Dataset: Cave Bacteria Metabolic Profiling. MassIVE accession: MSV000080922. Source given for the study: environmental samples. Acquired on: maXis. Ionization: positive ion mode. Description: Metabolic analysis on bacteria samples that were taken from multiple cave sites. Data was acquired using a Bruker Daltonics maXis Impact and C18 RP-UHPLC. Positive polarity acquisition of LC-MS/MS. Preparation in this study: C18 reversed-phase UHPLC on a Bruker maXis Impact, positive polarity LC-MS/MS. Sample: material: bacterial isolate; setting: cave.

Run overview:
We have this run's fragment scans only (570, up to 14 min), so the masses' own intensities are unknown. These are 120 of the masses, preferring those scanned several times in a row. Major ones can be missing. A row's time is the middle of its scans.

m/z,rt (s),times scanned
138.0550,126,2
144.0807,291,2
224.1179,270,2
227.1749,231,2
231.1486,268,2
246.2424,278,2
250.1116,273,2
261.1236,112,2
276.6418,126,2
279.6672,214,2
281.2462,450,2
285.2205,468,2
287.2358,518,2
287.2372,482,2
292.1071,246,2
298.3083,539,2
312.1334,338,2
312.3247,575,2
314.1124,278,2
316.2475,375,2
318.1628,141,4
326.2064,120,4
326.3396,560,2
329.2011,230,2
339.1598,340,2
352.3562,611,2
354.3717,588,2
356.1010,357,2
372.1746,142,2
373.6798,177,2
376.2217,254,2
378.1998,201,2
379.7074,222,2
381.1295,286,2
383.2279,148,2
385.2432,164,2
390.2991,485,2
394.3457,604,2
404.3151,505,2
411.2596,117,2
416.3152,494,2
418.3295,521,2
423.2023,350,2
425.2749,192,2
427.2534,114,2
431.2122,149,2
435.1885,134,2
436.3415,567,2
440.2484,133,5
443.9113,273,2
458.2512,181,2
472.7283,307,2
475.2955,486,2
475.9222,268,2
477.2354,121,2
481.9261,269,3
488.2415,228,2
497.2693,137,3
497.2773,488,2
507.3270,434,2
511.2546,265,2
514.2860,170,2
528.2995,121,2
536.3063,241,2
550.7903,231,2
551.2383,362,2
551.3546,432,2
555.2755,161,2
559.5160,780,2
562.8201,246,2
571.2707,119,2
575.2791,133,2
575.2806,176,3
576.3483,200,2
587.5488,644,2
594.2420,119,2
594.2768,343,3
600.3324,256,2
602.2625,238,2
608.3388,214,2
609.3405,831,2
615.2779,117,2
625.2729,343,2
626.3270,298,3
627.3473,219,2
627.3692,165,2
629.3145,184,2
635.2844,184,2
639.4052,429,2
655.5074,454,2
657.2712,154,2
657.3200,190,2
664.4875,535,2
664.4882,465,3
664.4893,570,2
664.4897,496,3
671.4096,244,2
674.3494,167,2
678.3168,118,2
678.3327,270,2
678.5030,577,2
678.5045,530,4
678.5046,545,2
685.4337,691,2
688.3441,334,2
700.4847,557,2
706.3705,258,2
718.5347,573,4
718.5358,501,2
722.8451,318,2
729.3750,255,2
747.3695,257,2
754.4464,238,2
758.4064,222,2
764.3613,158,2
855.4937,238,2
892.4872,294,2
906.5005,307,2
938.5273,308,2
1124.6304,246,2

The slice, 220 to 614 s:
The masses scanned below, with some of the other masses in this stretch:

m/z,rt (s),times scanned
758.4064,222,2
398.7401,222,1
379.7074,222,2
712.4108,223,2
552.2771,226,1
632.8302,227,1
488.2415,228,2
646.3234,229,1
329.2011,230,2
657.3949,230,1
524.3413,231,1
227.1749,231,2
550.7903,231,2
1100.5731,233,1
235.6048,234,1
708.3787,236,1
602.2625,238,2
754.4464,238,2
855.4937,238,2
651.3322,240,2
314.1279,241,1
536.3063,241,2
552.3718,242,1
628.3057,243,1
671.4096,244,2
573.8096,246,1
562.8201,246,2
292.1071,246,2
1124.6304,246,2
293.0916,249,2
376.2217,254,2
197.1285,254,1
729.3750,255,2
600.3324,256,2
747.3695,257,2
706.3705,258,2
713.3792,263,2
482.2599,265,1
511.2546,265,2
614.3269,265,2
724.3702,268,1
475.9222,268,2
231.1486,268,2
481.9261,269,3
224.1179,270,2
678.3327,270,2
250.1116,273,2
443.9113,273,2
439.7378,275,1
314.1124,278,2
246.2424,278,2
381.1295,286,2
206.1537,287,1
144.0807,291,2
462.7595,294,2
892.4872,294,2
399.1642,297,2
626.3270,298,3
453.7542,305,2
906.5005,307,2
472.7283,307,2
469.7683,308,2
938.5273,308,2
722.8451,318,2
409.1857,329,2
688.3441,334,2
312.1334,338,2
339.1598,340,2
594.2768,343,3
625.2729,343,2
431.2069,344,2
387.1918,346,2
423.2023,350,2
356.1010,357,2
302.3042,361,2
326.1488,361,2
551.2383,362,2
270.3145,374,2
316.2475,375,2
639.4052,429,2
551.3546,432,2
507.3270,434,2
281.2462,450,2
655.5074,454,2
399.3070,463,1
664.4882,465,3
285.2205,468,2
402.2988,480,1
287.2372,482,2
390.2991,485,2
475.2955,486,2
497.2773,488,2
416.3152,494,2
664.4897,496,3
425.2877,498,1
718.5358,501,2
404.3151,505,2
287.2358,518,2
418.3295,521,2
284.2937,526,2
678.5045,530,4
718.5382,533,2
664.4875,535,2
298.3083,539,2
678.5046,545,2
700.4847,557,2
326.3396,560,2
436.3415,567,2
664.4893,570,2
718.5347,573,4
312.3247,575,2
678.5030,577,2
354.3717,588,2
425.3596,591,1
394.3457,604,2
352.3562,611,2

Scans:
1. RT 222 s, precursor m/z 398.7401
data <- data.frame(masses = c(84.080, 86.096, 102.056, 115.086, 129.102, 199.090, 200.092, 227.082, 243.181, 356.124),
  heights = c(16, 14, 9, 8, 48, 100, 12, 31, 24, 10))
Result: Small ions: 115.086 C5H11N2O+, 102.056 C4H8NO2+, 86.096 C5H12N+, 84.080 C5H10N+. Commonly read as 84.080 (lysine or pipecolate immonium), though other structures fit. No confident formula. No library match.

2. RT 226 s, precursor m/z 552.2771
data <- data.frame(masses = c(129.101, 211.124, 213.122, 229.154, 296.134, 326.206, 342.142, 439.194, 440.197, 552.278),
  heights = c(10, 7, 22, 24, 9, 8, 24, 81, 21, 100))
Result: Ion formula probably C27H39N5NaO6+. Another ion of the same compound would help confirm this. Confidence 0.69.
Peak formulas, by exact mass:
  552.278: precursor
  211.124: C14H15N2+

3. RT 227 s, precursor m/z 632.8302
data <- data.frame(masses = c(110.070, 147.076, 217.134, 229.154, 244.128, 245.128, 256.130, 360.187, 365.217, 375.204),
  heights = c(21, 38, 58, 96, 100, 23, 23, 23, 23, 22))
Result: No confident formula. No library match.

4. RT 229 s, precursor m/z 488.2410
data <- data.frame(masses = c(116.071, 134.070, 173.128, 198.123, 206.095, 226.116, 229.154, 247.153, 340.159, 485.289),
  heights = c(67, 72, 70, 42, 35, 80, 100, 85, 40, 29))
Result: Small ions: 116.071 C5H10NO2+. No confident formula. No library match.

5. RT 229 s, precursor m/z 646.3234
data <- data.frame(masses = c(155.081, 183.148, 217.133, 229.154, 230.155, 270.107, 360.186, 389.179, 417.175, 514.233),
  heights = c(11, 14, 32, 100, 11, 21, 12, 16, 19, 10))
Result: No confident formula. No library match.

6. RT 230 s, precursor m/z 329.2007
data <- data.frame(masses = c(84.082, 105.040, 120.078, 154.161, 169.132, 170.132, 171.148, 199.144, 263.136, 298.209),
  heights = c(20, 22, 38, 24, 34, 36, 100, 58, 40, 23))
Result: Small ions: 154.161 C10H20N+, 84.082 C5H10N+. Commonly read as 84.082 (lysine or pipecolate immonium), though other structures fit. No confident formula. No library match.

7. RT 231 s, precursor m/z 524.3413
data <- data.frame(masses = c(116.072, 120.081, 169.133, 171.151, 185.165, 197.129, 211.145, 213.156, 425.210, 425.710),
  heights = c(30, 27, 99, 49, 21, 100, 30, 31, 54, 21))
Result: Small ions: 171.151 C9H19N2O+, 116.072 C5H10NO2+. No confident formula. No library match.

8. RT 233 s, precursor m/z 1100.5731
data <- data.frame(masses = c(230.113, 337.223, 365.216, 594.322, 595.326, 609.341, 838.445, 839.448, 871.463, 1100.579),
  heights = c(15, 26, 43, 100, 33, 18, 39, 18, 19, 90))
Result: Ion formula C55H78N11O13+; adduct and structure open. Confidence 0.98. Class: Carboxylic acids and derivatives.

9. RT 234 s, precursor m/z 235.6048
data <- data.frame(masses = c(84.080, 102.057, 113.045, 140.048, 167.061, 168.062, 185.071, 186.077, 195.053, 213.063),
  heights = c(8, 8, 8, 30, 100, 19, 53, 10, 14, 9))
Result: No confident formula. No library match.

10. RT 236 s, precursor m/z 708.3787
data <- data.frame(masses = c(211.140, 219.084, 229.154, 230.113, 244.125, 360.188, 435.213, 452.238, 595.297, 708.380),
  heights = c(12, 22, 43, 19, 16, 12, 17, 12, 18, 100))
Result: No confident formula. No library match.

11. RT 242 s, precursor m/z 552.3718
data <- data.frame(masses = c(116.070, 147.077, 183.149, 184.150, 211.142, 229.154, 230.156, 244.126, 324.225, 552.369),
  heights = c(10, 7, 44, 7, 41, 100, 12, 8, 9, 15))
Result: Ion C28H50N5O6+, likely [M+H]+ of C28H49N5O6; structure open. This scan alone may not settle the call. Confidence 0.79.
Possible structures for C28H49N5O6 [M+H]+ (probability):
  CC(C)CC(N)C(=O)N1CCCC1C(=O)NC(CC(C)C)C(=O)N1CCCC1C(=O)NC(CC(C)C)C(=O)O (0.24)
  CCC(C)C(N)C(=O)N1CCCC1C(=O)NC(C(=O)N1CCCC1C(=O)NC(C(=O)O)C(C)CC)C(C)CC (in silico) (0.08)
  something else (0.68)
Peak formulas, by exact mass:
  244.126: C5H18N5O6+
  229.154: C11H21N2O3+
  183.149: C10H19N2O+
  147.077: C5H11N2O3+
  116.070: C5H10NO2+

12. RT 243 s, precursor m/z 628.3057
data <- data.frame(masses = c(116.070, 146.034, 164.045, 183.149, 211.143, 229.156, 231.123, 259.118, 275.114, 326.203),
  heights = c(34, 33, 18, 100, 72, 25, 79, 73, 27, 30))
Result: Ion C30H42N7O8+, likely [M+H]+ of C30H41N7O8; structure open. Confidence 0.78.
Peak formulas, by exact mass:
  326.203: C11H28N5O6+
  229.156: C11H21N2O3+
  211.143: C11H19N2O2+
  183.149: C10H19N2O+
  164.045: C7H6N3O2+

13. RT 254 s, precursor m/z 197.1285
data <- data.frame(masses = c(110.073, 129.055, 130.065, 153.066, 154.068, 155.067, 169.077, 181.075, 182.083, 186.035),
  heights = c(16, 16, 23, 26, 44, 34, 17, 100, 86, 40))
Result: No confident formula. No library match.

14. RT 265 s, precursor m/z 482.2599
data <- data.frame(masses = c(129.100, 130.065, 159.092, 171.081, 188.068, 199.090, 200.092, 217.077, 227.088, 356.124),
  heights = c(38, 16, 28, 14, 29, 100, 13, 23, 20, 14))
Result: No confident formula. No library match.

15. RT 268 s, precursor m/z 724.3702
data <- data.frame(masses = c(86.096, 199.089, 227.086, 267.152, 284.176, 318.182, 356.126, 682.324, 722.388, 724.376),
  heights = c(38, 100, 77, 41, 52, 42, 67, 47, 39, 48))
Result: Losses from the precursor: C3H6 to 682.324. Small ions: 86.096 C5H12N+. Commonly read as 86.096 (leucine or isoleucine immonium), though other structures fit. No confident formula. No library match.

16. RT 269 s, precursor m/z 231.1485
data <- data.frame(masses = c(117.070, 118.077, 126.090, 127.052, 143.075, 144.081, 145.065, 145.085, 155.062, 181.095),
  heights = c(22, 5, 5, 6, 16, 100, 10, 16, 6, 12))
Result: [M+H]+ of C14H18N2O; a weak lead is tryptamine-C4:0, CCCC(=O)NCCc1c[nH]c2ccccc12 or something close to it. Confidence 0.58.
Possible structures for C14H18N2O [M+H]+ (probability):
  tryptamine-C4:0, CCCC(=O)NCCc1c[nH]c2ccccc12 (0.41)
  N-[2-(1H-indol-3-yl)ethyl]-2-methylpropanamide, CC(C)C(=O)NCCc1c[nH]c2ccccc12 (0.04)
  something else (0.55)
Peak formulas, by exact mass:
  145.065: C10H9O+ loss of C4H10N2
  144.081: C10H10N+ loss of C4H9NO
  126.090: C7H12NO+
  117.070: C9H9+

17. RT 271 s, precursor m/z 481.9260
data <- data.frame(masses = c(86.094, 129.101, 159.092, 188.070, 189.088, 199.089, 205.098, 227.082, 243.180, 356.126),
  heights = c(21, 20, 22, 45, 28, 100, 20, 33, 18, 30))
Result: No confident formula. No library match.

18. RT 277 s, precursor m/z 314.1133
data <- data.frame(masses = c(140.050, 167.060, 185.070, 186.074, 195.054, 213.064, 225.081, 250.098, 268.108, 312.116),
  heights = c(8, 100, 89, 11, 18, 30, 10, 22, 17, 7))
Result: Tentatively CC(O)C(NC(=O)c1cc2c(cn1)[nH]c1ccccc12)C(=O)O (C16H15N3O4, [M+H]+). Confidence 0.58.
Possible structures for C16H15N3O4 [M+H]+ (probability):
  CC(O)C(NC(=O)c1cc2c(cn1)[nH]c1ccccc12)C(=O)O (0.58)
  CC(O)C(NC(=O)c1nccc2c1[nH]c1ccccc12)C(=O)O (in silico) (0.04)
  something else (0.38)
Peak formulas, by exact mass:
  268.108: C15H14N3O2+ loss of CH2O2
  250.098: C15H12N3O+ loss of CH2O2 + H2O
  213.064: C12H9N2O2+
  195.054: C12H7N2O+
  185.070: C11H9N2O+
  167.060: C11H7N2+
  140.050: C10H6N+

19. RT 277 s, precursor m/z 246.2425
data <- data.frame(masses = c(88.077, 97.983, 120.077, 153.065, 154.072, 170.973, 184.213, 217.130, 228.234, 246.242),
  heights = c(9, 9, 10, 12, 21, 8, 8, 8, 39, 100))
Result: Ion formula probably C14H32NO2+.

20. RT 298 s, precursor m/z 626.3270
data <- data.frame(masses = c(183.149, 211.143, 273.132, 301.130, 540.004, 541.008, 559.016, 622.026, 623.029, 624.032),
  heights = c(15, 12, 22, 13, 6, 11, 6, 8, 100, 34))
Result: Ion C31H44N7O7+, likely [M+H]+ of C31H43N7O7; structure open. Some main peaks are unassigned, so the spectrum may be mixed.

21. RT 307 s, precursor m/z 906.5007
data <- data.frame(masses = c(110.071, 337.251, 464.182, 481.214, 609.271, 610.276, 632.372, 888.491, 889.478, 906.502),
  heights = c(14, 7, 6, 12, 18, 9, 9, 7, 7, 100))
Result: [M+H]+ of C41H67N11O12; a weak lead is CC(C)CCCCCCCCCC(=O)NC(C(=O)NCC(=O)NC(C)C(=O)NC1COC(=O)C(CCC(N)=O)NC(=O)C(CCC(N)=O)NC(=O)C(Cc2cnc[nH]2)NC1=O)C(C)O or something close to it. Confidence 0.51. Class: Peptidomimetics.
Peak formulas, by exact mass:
  906.502: precursor
  889.478: C41H65N10O12+ loss of NH3
  888.491: C41H66N11O11+ loss of H2O
  110.071: C5H8N3+

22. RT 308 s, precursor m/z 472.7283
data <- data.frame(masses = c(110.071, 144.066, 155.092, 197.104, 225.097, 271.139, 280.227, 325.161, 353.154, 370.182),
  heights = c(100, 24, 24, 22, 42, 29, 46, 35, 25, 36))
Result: No confident formula. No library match.

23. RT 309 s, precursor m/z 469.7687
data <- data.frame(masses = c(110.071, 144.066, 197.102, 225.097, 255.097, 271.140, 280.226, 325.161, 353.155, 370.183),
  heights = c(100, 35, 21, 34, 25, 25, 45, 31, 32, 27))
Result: No confident formula. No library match.

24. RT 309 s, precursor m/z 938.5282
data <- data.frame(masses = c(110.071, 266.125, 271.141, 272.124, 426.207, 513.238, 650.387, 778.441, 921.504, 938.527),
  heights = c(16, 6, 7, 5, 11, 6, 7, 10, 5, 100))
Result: Ion C42H72N11O13+, likely [M+H]+ of C42H71N11O13; structure open. Confidence 0.83. Class: Polypeptides.
Possible structures for C42H71N11O13 [M+H]+ (probability):
  CCCCCCCCCCCCCC(=O)NC(CO)C(=O)NCC(=O)NC(C)C(=O)NC(CO)C(=O)NC(Cc1cnc[nH]1)C(=O)NC(CCC(N)=O)C(=O)NC(CCC(N)=O)C(=O)OC (in silico) (0.10)
  something else (0.90)
Peak formulas, by exact mass:
  938.527: precursor
  921.504: C42H69N10O13+ loss of NH3
  110.071: C5H8N3+

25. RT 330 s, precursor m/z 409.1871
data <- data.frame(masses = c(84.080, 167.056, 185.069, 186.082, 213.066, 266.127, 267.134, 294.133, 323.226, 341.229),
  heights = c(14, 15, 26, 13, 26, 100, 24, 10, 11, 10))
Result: [M+H]+ of C22H24N4O4; a weak lead is CC(C)C(NC(=O)c1cc2c(cn1)[nH]c1ccccc12)C(=O)N1CCCC1C(=O)O or something close to it. This scan alone may not settle the call. Confidence 0.57.
Peak formulas, by exact mass:
  267.134: C13H19N2O4+
  266.127: C16H16N3O+
  213.066: C12H9N2O2+
  167.056: C6H7N4O2+
  84.080: C5H10N+

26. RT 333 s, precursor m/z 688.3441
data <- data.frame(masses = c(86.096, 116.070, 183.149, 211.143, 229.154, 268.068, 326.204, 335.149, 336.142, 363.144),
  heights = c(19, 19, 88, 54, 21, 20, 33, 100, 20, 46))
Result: Small ions: 116.070 C5H10NO2+, 86.096 C5H12N+. Commonly read as 86.096 (leucine or isoleucine immonium), though other structures fit. No confident formula. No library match.

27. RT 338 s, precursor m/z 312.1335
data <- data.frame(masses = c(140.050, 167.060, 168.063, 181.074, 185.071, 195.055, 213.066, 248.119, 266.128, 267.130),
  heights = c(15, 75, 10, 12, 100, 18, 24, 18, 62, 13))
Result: Tentatively CC(C)C(NC(=O)c1cc2c(cn1)[nH]c1ccccc12)C(=O)O (C17H17N3O3, [M+H]+). Confidence 0.57.
Possible structures for C17H17N3O3 [M+H]+ (probability):
  CC(C)C(NC(=O)c1cc2c(cn1)[nH]c1ccccc12)C(=O)O (0.57)
  CC(C)C(NC(=O)c1nccc2c1[nH]c1ccccc12)C(=O)O (in silico) (0.05)
  something else (0.38)
Peak formulas, by exact mass:
  266.128: C16H16N3O+ loss of CH2O2
  248.119: C16H14N3+ loss of CH2O2 + H2O
  213.066: C12H9N2O2+ loss of C5H9NO
  195.055: C12H7N2O+
  185.071: C11H9N2O+
  167.060: C11H7N2+
  140.050: C10H6N+

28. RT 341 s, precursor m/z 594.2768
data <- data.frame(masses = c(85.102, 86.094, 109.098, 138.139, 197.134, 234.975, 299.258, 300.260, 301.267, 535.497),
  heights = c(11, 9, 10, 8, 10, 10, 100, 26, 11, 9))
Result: Small ions: 85.102 C6H13+. No confident formula. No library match.

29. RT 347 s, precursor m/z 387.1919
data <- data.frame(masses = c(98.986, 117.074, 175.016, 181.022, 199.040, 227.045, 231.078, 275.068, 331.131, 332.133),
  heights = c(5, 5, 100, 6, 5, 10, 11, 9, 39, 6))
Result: Ion formula probably C19H32O6P+. Confidence 0.66.
Possible structures for C19H31O6P [M+H]+ (probability):
  CC(C)(C)c1ccc(OP2(=O)OCC(CO)(CO)CO2)c(C(C)(C)C)c1 (in silico) (0.18)
  something else (0.82)
Peak formulas, by exact mass:
  331.131: C15H24O6P+ loss of C4H8
  275.068: C11H16O6P+
  231.078: C10H16O4P+
  227.045: C10H12O4P+
  199.040: C12H7O3+
  175.016: C6H8O4P+

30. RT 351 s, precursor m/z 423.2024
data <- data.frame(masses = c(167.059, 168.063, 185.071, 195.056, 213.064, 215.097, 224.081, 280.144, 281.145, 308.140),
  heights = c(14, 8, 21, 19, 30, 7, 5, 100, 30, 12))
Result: [M+H]+ of C23H26N4O4; a weak lead is CC(C)CC(NC(=O)c1cc2c(cn1)[nH]c1ccccc12)C(=O)N1CCCC1C(=O)O or something close to it. Confidence 0.63. Class: Carboxylic acids and derivatives.
Peak formulas, by exact mass:
  308.140: C18H18N3O2+
  280.144: C17H18N3O+
  224.081: C13H10N3O+
  195.056: C12H7N2O+
  185.071: C11H9N2O+
  167.059: C11H7N2+

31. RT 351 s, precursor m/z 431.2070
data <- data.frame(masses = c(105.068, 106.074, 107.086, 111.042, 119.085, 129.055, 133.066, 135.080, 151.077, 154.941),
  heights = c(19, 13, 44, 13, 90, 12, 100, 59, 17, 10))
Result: Ion formula probably C24H31O7+. Confidence 0.58.
Peak formulas, by exact mass:
  135.080: C9H11O+
  133.066: C9H9O+
  129.055: C6H9O3+
  119.085: C9H11+
  111.042: C6H7O2+
  107.086: C8H11+

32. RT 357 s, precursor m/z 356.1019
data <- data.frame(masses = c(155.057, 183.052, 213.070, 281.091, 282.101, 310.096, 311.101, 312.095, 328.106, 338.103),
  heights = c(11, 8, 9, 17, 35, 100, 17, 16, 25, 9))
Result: Ion C21H14N3O3+, likely [M+H]+ of C21H13N3O3; structure open. This scan alone may not settle the call. Confidence 0.92.
Possible structures for C21H13N3O3 [M+H]+ (probability):
  Pityriacitrin B, O=C(O)c1cc2c([nH]c3ccccc32)c(C(=O)c2c[nH]c3ccccc23)n1 (0.38)
  O=C(O)c1cc2c([nH]c3ccccc32)c(=O)c(-c2c[nH]c3ccccc23)n1 (0.09)
  something else (0.53)
Peak formulas, by exact mass:
  328.106: C20H14N3O2+ loss of CO
  310.096: C20H12N3O+ loss of CH2O2
  282.101: C19H12N3+ loss of C2H2O3
  213.070: C17H9+

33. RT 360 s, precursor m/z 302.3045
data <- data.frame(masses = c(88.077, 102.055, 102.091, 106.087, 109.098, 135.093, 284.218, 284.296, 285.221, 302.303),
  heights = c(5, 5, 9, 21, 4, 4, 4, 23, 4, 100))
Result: Ion formula C18H40NO2+; adduct and structure open.

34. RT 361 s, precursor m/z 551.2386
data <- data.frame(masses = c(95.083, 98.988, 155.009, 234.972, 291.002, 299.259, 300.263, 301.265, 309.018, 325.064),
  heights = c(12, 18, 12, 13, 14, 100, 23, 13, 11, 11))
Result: No confident formula. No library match.

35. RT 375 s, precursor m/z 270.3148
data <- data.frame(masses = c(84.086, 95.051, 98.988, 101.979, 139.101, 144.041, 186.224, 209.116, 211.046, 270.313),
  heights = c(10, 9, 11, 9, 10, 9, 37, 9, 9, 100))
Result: Ion formula probably C18H40N+.

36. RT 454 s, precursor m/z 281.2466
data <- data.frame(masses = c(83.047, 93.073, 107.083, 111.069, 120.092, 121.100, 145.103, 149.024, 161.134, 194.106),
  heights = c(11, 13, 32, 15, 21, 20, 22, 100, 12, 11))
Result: No confident formula. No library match.

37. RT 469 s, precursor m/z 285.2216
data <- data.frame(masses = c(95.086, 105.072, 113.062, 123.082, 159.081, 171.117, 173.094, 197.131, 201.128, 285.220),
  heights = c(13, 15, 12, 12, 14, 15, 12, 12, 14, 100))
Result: Ion formula probably C20H29O+. Confidence 0.87.
Possible structures for C20H28O [M+H]+ (probability):
  Lynestrenol, C#CC1(O)CCC2C3CCC4=CCCCC4C3CCC21C (0.15)
  C=C1CCCC2(C)c3ccc(C(C)C)c(OC)c3CCC12 (0.04)
  something else (0.81)
Peak formulas, by exact mass:
  285.220: precursor
  201.128: C14H17O+ loss of C6H12
  197.131: C15H17+ loss of C5H12O
  171.117: C13H15+
  159.081: C11H11O+
  123.082: C8H11O+
  95.086: C7H11+

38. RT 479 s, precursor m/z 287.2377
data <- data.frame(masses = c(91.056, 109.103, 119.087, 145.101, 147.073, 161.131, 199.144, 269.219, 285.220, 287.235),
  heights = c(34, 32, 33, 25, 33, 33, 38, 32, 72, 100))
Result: Ion formula probably C20H31O+.

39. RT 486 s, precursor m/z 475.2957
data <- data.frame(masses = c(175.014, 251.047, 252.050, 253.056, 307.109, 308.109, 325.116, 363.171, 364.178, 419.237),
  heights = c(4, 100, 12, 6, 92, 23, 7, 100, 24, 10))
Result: Tentatively bis(2,4-ditert-butylphenyl) hydrogen phosphate, CC(C)(C)c1ccc(OP(=O)(O)Oc2ccc(C(C)(C)C)cc2C(C)(C)C)c(C(C)(C)C)c1 (C28H43O4P, [M+H]+). Confidence 0.55. Class: Organic phosphoric acids and derivatives.
Possible structures for C28H43O4P [M+H]+ (probability):
  bis(2,4-ditert-butylphenyl) hydrogen phosphate, CC(C)(C)c1ccc(OP(=O)(O)Oc2ccc(C(C)(C)C)cc2C(C)(C)C)c(C(C)(C)C)c1 (0.55)
  something else (0.45)
Peak formulas, by exact mass:
  419.237: C24H36O4P+ loss of C4H8
  363.171: C20H28O4P+
  307.109: C16H20O4P+
  175.014: C6H8O4P+

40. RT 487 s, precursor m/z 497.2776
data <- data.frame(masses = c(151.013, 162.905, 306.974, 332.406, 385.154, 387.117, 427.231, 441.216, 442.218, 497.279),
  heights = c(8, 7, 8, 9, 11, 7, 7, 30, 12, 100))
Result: Comes out with scan 39, and together they fit one molecule, C28H43O4P, as [M+H]+ there and [M+Na]+ here. That would make the ion C28H43NaO4P+.

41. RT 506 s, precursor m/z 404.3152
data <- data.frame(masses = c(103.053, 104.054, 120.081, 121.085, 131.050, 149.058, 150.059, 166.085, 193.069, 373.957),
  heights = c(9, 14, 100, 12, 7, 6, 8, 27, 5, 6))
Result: [M+H]+ of C25H41NO3; a weak lead is Phe-C16:0, CCCCCCCCCCCCCCCC(=O)NC(Cc1ccccc1)C(=O)O or something close to it. Confidence 0.52. Class: Carboxylic acids and derivatives.
Peak formulas, by exact mass:
  166.085: C9H12NO2+
  131.050: C9H7O+
  120.081: C8H10N+
  103.053: C8H7+

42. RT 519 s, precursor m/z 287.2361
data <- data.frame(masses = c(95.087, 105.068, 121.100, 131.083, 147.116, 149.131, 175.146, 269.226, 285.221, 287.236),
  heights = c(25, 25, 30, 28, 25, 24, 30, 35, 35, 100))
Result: Ion formula C20H31O+; adduct and structure open.

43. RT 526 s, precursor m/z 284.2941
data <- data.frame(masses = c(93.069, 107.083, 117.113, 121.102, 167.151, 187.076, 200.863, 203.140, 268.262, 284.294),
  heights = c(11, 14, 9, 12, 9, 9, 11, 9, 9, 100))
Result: Ion formula probably C18H38NO+.

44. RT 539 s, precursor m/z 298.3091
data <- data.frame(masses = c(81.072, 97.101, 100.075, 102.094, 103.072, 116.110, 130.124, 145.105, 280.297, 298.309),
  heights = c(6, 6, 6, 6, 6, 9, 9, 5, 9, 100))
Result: Ion formula probably C19H40NO+.

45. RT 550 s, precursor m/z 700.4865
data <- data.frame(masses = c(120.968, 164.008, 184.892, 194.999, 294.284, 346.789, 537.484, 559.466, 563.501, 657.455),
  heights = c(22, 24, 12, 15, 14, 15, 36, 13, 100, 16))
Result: Likely the lipid PE 31:0 (C36H72NO8P, [M+Na]+). Another ion of the same compound would help confirm this. Confidence 0.84.
Peak formulas, by exact mass:
  563.501: C34H68NaO4+
  164.008: C2H8NNaO4P+
  120.968: C2H2O4P+

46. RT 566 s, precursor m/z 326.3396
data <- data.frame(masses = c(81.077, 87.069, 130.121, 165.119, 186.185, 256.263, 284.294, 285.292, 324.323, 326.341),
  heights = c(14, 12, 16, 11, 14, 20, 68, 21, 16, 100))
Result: Ion formula probably C21H44NO+.

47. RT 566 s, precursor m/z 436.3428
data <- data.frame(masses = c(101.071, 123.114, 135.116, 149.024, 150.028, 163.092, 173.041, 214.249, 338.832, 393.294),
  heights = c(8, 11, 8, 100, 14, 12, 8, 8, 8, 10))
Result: Ion formula probably C26H46NO4+. Confidence 0.80. Class: Benzene and substituted derivatives.
Possible structures for C26H42O4 [M+NH4]+ (probability):
  Dinonyl phthalate, CCCCCCCCCOC(=O)c1ccccc1C(=O)OCCCCCCCCC (0.04)
  Octyl decyl phthalate, CCCCCCCCCCOC(=O)c1ccccc1C(=O)OCCCCCCCC (0.03)
  Diisononyl phthalate, CC(C)CCCCCCOC(=O)c1ccccc1C(=O)OCCCCCCC(C)C (0.03)
  something else (0.90)
Peak formulas, by exact mass:
  149.024: C8H5O3+
  135.116: C10H15+

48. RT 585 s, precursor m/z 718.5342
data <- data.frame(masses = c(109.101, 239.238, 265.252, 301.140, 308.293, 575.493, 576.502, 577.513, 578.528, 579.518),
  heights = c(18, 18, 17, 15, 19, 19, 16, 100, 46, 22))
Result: Ion formula probably C39H77NO8P+. Confidence 0.82. Class: Glycerophospholipids.
Peak formulas, by exact mass:
  578.528: C33H73NO4P+
  576.502: C36H66NO4+
  308.293: C20H38NO+
  265.252: C18H33O+
  239.238: C16H31O+
  109.101: C8H13+

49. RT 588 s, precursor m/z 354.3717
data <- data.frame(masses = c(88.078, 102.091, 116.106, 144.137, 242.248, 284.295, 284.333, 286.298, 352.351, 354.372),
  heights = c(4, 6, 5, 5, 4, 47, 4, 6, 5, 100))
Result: Ion C23H48NO+, likely [M+H]+ of C23H47NO; structure open. Confidence 0.84.
Possible structures for C23H47NO [M+H]+ (probability):
  amylamine-C18:0, CCCCCCCCCCCCCCCCCC(=O)NCCCCC (0.10)
  N-(3-methylbutyl)octadecanamide, CCCCCCCCCCCCCCCCCC(=O)NCCC(C)C (0.09)
  N-octadecylpentanamide, CCCCCCCCCCCCCCCCCCNC(=O)CCCC (0.03)
  something else (0.78)
Peak formulas, by exact mass:
  354.372: precursor
  284.333: C19H42N+ loss of C4H6O
  284.295: C18H38NO+ loss of C5H10
  242.248: C15H32NO+
  144.137: C8H18NO+
  116.106: C6H14NO+
  102.091: C5H12NO+

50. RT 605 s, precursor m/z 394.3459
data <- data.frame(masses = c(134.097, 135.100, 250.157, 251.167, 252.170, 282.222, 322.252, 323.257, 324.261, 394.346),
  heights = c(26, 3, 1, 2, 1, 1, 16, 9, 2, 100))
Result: [M+H]+ of C28H43N, probably DODPA, CC(C)(C)CC(C)(C)c1ccc(Nc2ccc(C(C)(C)CC(C)(C)C)cc2)cc1. Confidence 0.70. Class: Benzene and substituted derivatives.
Possible structures for C28H43N [M+H]+ (probability):
  DODPA, CC(C)(C)CC(C)(C)c1ccc(Nc2ccc(C(C)(C)CC(C)(C)C)cc2)cc1 (0.70)
  CCCCCC(C)(C)c1ccc(Nc2ccc(C(C)(C)CCCCC)cc2)cc1 (0.12)
  CCC(C)(C)C(C)(C)c1ccc(Nc2ccc(C(C)(C)C(C)(C)CC)cc2)cc1 (0.04)
  something else (0.14)
Peak formulas, by exact mass:
  394.346: precursor
  322.252: C23H32N+ from *C(C)(C)c1ccc(Nc2ccc(C(C)(C)CC(C)(C)C)cc2)cc1
  134.097: C9H12N+

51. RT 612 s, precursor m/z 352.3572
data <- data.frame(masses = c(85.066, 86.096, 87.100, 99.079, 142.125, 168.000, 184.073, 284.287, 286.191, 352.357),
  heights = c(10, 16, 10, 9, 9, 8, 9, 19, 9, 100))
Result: Small ions: 142.125 C8H16NO+, 86.096 C5H12N+. No confident formula. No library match.

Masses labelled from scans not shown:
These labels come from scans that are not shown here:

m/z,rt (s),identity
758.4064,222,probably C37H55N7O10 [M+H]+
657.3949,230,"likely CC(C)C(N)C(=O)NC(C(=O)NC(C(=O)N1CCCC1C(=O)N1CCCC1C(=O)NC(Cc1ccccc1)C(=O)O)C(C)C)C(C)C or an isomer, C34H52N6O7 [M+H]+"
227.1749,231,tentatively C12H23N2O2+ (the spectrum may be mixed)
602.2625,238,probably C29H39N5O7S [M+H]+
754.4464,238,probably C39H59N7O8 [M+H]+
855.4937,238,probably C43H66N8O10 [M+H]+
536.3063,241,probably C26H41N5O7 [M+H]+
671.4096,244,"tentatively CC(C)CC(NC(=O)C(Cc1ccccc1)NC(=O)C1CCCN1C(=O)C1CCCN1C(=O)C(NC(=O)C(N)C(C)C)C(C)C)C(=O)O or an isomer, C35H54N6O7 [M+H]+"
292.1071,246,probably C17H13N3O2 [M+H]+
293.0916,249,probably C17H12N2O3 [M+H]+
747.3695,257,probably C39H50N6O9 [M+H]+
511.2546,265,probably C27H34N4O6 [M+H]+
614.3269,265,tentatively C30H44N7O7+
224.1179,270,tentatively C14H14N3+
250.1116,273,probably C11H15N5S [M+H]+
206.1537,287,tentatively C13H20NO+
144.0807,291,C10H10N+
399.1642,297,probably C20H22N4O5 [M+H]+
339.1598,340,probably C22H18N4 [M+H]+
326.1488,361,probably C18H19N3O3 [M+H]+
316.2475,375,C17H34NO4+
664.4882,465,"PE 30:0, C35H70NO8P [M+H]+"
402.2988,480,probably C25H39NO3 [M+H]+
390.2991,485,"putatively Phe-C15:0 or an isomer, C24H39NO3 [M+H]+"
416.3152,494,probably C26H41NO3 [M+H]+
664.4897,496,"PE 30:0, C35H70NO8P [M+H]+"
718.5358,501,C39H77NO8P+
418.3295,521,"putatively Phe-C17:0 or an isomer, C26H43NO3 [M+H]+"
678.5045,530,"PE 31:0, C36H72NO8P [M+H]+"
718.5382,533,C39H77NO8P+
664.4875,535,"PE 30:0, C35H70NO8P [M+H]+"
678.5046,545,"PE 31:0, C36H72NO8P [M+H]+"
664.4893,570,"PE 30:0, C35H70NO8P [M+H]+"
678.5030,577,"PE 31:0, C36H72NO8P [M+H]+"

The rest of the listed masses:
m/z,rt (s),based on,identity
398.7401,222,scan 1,unknown
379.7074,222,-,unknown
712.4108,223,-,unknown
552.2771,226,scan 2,tentatively C27H39N5NaO6+
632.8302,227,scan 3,unknown
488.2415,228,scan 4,unknown
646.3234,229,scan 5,unknown
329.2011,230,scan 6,unknown
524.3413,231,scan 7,unknown
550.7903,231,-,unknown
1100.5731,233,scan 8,C55H78N11O13+
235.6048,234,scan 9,unknown
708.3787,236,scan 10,unknown
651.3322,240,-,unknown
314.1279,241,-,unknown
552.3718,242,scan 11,probably C28H49N5O6 [M+H]+
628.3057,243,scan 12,probably C30H41N7O8 [M+H]+
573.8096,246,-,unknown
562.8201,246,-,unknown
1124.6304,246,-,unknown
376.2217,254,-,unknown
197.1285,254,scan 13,unknown
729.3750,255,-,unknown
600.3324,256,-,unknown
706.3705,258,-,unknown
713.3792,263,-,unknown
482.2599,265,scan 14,unknown
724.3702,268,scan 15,unknown
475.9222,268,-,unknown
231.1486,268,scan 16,"tentatively tryptamine-C4:0 or an isomer, C14H18N2O [M+H]+"
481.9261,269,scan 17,unknown
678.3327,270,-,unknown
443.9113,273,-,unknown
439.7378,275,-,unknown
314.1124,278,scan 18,"tentatively CC(O)C(NC(=O)c1cc2c(cn1)[nH]c1ccccc12)C(=O)O, C16H15N3O4 [M+H]+"
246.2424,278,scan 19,tentatively C14H32NO2+
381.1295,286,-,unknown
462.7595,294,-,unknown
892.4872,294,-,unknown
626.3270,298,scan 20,probably C31H43N7O7 [M+H]+ (the spectrum may be mixed)
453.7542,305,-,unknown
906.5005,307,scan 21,"tentatively CC(C)CCCCCCCCCC(=O)NC(C(=O)NCC(=O)NC(C)C(=O)NC1COC(=O)C(CCC(N)=O)NC(=O)C(CCC(N)=O)NC(=O)C(Cc2cnc[nH]2)NC1=O)C(C)O or an isomer, C41H67N11O12 [M+H]+"
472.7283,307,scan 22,unknown
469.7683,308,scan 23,unknown
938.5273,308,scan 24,probably C42H71N11O13 [M+H]+
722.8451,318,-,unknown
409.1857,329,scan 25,"tentatively CC(C)C(NC(=O)c1cc2c(cn1)[nH]c1ccccc12)C(=O)N1CCCC1C(=O)O or an isomer, C22H24N4O4 [M+H]+"
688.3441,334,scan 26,unknown
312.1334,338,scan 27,"tentatively CC(C)C(NC(=O)c1cc2c(cn1)[nH]c1ccccc12)C(=O)O, C17H17N3O3 [M+H]+"
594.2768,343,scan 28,unknown
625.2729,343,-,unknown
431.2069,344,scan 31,tentatively C24H31O7+
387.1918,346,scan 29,tentatively C19H32O6P+
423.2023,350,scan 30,"tentatively CC(C)CC(NC(=O)c1cc2c(cn1)[nH]c1ccccc12)C(=O)N1CCCC1C(=O)O or an isomer, C23H26N4O4 [M+H]+"
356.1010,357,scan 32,probably C21H13N3O3 [M+H]+
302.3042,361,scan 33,probably C18H40NO2+
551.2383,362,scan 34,unknown
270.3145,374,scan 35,tentatively C18H40N+
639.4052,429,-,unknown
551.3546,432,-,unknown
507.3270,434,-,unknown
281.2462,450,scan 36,unknown
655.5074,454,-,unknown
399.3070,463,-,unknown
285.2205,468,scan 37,tentatively C20H29O+
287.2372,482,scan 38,tentatively C20H31O+
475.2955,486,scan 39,"tentatively bis(2,4-ditert-butylphenyl) hydrogen phosphate, C28H43O4P [M+H]+, usually a lab contaminant"
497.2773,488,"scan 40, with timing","probably [M+Na]+ of the molecule that gives 475.2955 (C28H43O4P), usually a lab contaminant"
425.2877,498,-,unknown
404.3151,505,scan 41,"tentatively Phe-C16:0 or an isomer, C25H41NO3 [M+H]+"
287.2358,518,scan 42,probably C20H31O+
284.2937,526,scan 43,tentatively C18H38NO+
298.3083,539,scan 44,tentatively C19H40NO+
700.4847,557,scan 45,"likely PE 31:0, C36H72NO8P [M+Na]+"
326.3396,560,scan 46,tentatively C21H44NO+
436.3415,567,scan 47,tentatively C26H46NO4+
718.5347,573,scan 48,tentatively C39H77NO8P+
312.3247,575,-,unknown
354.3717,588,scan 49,probably C23H47NO [M+H]+
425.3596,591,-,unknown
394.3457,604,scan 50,"likely DODPA, C28H43N [M+H]+, usually a lab contaminant"
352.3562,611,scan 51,unknown

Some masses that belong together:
- At 486 s, 2 masses probably come from one molecule, tentatively bis(2,4-ditert-butylphenyl) hydrogen phosphate (C28H43O4P), usually a lab contaminant: 475.2955 [M+H]+ and 497.2773 [M+Na]+.